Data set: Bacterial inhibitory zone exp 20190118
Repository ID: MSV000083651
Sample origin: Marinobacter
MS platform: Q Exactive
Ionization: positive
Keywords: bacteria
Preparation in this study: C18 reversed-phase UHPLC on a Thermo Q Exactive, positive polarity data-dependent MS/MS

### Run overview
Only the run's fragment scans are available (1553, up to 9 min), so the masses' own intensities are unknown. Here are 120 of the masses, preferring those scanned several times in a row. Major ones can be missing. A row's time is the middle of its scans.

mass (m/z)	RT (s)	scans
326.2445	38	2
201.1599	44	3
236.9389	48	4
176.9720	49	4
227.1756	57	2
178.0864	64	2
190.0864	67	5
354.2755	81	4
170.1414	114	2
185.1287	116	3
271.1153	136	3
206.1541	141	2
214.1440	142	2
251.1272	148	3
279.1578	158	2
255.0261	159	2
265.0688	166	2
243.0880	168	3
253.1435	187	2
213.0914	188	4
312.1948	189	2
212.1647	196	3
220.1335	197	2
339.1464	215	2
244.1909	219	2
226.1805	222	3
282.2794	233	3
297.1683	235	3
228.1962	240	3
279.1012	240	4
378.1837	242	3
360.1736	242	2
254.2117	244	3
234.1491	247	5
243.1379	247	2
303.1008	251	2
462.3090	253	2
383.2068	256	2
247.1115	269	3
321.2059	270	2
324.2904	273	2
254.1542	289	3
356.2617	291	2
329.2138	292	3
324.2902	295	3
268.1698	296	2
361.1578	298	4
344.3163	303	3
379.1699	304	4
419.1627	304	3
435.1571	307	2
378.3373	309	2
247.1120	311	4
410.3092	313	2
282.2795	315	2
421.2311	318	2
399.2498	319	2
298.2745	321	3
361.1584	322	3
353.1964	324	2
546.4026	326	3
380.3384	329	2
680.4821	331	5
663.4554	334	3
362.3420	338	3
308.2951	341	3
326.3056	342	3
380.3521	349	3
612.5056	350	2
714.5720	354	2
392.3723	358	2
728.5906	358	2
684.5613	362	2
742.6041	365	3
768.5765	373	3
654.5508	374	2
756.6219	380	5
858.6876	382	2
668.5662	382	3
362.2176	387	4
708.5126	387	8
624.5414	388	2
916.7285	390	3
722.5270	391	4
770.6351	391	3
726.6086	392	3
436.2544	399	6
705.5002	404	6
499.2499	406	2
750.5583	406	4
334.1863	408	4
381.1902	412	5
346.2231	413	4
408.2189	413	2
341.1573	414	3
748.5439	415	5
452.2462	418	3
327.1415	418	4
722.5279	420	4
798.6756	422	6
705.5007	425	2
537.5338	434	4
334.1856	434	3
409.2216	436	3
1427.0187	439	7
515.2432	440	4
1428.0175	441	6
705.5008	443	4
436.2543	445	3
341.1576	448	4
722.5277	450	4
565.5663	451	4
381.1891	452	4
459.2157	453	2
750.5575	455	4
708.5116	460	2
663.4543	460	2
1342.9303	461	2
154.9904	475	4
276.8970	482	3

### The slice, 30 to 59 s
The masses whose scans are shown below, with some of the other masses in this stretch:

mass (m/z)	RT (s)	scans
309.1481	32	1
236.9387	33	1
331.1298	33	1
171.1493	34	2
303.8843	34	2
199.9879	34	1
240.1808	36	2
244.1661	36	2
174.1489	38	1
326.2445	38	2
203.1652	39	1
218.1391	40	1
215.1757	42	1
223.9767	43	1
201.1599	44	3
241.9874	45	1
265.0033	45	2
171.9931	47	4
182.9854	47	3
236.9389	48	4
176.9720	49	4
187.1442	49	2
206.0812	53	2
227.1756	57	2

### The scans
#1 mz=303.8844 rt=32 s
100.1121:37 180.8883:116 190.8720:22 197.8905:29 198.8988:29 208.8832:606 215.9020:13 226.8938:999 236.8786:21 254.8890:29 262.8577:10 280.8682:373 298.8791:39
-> Reads as inorganic or metal-containing ion.

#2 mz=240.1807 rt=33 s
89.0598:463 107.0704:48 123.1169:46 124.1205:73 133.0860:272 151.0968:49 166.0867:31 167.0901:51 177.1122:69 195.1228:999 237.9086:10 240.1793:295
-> Likely 3,6,9,12-Tetraoxatetradecan-1-ol, CCOCCOCCOCCOCCO (C10H22O5, [M+NH4]+). Class: Organooxygen compounds.
Structure candidates for C10H22O5 [M+NH4]+, most likely first:
- 3,6,9,12-Tetraoxatetradecan-1-ol, CCOCCOCCOCCOCCO 72%
- none of these 28%
Fragment ions:
- 240.1793: C10H26NO5+ precursor
- 195.1228: C8H19O5+
- 177.1122: C8H17O4+
- 151.0968: C6H15O4+
- 123.1169: C9H15+
- 107.0704: C4H11O3+
- 89.0598: C4H9O2+

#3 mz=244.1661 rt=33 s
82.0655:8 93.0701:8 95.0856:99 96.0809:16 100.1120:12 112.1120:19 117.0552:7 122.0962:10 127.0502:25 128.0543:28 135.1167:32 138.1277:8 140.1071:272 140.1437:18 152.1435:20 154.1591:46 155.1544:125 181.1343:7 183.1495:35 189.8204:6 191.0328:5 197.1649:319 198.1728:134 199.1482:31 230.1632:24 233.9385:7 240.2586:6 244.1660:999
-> By mass alone: 155.1544 C9H19N2+, 154.1591 C10H20N+, 152.1435 C10H18N+, 140.1437 C9H18N+, 140.1071 C8H14NO+, 135.1167 C10H15+, 127.0502 C5H7N2O2+, 112.1120 C7H14N+, 96.0809 C6H10N+, 95.0856 C7H11+. Tentative formulas, best first: C11H22N3O3+, score 0.20.

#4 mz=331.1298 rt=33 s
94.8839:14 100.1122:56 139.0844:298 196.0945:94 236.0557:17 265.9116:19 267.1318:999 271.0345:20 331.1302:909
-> Ion C12H24N2NaO5S+, likely [M+Na]+ of C12H24N2O5S; structure open.
Structure candidates for C12H24N2O5S [M+Na]+, most likely first:
- C[S+]([O-])CCNC(=O)CCNC(=O)C(O)C(C)(C)CO (in silico) 14%
- none of these 86%
Fragment ions:
- 331.1302: C12H24N2NaO5S+ precursor
- 267.1318: C11H20N2NaO4+
- 196.0945: C8H15NNaO3+
- 139.0844: C5H12N2NaO+
- 100.1122: C6H14N+

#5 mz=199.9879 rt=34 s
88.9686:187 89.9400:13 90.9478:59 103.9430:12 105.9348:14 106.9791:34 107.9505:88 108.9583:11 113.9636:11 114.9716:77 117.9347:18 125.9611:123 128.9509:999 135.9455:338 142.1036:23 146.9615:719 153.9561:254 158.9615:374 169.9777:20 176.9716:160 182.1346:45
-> Reads as inorganic or metal-containing ion.

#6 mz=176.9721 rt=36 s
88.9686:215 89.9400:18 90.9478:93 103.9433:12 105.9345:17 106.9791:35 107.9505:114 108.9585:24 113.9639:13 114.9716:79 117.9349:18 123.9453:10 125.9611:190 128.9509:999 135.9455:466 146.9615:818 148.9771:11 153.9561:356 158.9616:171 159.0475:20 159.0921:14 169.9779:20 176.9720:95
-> Reads as inorganic or metal-containing ion.

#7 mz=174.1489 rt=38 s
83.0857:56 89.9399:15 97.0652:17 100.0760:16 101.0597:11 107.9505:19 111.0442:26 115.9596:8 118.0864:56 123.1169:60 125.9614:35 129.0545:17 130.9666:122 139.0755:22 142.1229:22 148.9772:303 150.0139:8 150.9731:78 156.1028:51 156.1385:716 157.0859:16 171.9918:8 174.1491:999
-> Ion C9H20NO2+, likely [M+H]+ of C9H19NO2; structure open.
Fragment ions:
- 174.1491: C9H20NO2+ precursor
- 156.1385: C9H18NO+
- 118.0864: C5H12NO2+
- 83.0857: C6H11+

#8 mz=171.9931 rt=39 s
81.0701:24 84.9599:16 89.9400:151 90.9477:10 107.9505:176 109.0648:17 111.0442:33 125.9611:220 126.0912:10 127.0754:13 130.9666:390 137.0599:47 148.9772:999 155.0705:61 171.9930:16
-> Reads as inorganic or metal-containing ion.

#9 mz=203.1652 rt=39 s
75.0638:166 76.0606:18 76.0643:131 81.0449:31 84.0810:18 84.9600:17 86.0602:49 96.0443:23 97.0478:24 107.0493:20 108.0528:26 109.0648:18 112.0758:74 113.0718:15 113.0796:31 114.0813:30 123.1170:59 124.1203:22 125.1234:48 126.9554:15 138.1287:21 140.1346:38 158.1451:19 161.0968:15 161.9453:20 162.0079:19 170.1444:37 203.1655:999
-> By mass alone: 138.1287 C9H16N+.

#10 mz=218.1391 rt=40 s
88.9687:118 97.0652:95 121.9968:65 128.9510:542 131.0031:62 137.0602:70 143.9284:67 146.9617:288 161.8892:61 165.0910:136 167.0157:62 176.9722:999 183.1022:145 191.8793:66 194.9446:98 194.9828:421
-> Composition C10H20NO4+; not identified further. A better scan would help confirm this. Some main peaks are unassigned, so the spectrum may be mixed.

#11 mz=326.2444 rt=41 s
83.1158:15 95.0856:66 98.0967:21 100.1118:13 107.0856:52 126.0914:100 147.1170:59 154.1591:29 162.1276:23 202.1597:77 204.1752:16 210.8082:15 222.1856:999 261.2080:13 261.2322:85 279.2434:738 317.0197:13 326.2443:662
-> Tentative formulas, best first: C17H32N3O3+, score 0.67; C15H37NO4P+, score 0.12. The first would be C17H31N3O3 as [M+H]+. If C17H32N3O3+: peaks explained: 222.1856 C14H24NO+, 202.1597 C14H20N+, 147.1170 C11H15+, 126.0914 C7H12NO+, 107.0856 C8H11+, 95.0856 C7H11+.

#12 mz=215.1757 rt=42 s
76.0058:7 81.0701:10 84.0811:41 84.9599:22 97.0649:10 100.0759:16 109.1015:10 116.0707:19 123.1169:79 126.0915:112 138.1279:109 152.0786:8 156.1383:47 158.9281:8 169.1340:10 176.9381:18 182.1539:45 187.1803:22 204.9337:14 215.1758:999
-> Tentatively N-(1-hydroxy-2,2,6,6-tetramethylpiperidin-4-yl)acetamide, CC(=O)NC1CC(C)(C)N(O)C(C)(C)C1 (C11H22N2O2, [M+H]+).
Structure candidates for C11H22N2O2 [M+H]+, most likely first:
- N-(1-hydroxy-2,2,6,6-tetramethylpiperidin-4-yl)acetamide, CC(=O)NC1CC(C)(C)N(O)C(C)(C)C1 62%
- N-(1-hydroxy-2,2,6,6-tetramethylpiperidin-3-yl)acetamide, CC(=O)NC1CCC(C)(C)N(O)C1(C)C 3%
- N-(1-hydroxy-2,2,5,6-tetramethylpiperidin-4-yl)acetamide, CC(=O)NC1CC(C)(C)N(O)C(C)C1C 3%
- none of these 32%
Fragment ions:
- 215.1758: C11H23N2O2+ precursor
- 187.1803: C10H23N2O+
- 169.1340: C9H17N2O+
- 156.1383: C9H18NO+
- 138.1279: C9H16N+
- 126.0915: C7H12NO+
- 123.1169: C9H15+
- 116.0707: C5H10NO2+
- 109.1015: C8H13+
- 100.0759: C5H10NO+
- 97.0649: C6H9O+
- 84.0811: C5H10N+
- 81.0701: C6H9+

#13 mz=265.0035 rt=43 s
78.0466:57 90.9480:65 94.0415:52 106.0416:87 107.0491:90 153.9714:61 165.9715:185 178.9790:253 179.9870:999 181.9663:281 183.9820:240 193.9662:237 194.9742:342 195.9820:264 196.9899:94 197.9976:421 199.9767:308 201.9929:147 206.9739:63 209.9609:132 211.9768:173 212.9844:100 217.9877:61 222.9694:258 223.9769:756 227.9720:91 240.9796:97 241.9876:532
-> Reads as inorganic or metal-containing ion.

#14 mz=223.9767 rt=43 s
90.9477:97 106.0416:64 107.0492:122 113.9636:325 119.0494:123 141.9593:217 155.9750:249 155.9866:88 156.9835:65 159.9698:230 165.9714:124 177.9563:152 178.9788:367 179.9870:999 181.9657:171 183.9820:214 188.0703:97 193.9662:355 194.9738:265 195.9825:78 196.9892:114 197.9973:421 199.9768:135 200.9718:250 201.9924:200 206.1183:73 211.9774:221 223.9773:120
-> Reads as inorganic or metal-containing ion.

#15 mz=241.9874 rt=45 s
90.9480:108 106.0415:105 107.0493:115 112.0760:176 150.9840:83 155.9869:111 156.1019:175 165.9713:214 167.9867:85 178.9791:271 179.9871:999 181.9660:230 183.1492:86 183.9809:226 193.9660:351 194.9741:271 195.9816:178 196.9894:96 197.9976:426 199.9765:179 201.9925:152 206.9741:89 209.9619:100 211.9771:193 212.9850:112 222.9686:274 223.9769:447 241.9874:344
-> Reads as inorganic or metal-containing ion.

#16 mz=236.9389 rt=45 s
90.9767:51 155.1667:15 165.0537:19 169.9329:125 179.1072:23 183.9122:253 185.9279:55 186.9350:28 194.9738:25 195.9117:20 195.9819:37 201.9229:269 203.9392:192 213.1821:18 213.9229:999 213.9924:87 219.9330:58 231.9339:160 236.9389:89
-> Reads as inorganic or metal-containing ion.

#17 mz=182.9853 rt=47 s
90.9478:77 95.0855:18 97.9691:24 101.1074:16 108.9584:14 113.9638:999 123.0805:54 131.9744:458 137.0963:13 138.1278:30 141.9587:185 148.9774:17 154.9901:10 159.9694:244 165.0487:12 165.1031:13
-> Reads as inorganic or metal-containing ion.

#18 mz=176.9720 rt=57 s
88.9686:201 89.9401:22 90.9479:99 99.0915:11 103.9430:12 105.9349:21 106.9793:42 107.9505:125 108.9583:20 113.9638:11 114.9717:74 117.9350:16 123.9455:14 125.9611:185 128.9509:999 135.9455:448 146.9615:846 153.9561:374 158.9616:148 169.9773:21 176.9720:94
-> Reads as inorganic or metal-containing ion.

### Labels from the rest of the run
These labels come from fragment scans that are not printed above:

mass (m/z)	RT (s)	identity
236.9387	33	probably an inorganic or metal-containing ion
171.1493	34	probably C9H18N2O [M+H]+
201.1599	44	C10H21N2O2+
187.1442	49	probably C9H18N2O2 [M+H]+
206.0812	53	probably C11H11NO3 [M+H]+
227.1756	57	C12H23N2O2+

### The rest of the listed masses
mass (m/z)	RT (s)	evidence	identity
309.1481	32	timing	probably [M+H]+ of the molecule that gives 331.1298 (C12H24N2O5S)
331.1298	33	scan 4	probably C12H24N2O5S [M+Na]+
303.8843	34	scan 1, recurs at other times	probably an inorganic or metal-containing ion (perhaps background, or a peak's tail)
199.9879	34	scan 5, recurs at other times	probably an inorganic or metal-containing ion (perhaps background, or a peak's tail)
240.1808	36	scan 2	likely 3,6,9,12-Tetraoxatetradecan-1-ol, C10H22O5 [M+NH4]+, usually a lab contaminant
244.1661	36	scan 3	unlabelled
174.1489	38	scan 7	probably C9H19NO2 [M+H]+
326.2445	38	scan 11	unlabelled
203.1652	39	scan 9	unlabelled
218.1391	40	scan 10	probably C10H20NO4+ (the spectrum may be mixed)
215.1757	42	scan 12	tentatively N-(1-hydroxy-2,2,6,6-tetramethylpiperidin-4-yl)acetamide, C11H22N2O2 [M+H]+, usually a lab contaminant
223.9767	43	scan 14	probably an inorganic or metal-containing ion
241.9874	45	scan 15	probably an inorganic or metal-containing ion
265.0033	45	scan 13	probably an inorganic or metal-containing ion
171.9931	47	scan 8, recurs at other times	probably an inorganic or metal-containing ion (perhaps background, or a peak's tail)
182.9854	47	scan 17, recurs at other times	probably an inorganic or metal-containing ion (perhaps background, or a peak's tail)
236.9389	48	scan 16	probably an inorganic or metal-containing ion
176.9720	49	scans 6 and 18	probably an inorganic or metal-containing ion

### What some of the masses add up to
- At 33 s, 2 masses probably come from one molecule, C12H24N2O5S: 331.1298 [M+Na]+ and 309.1481 [M+H]+.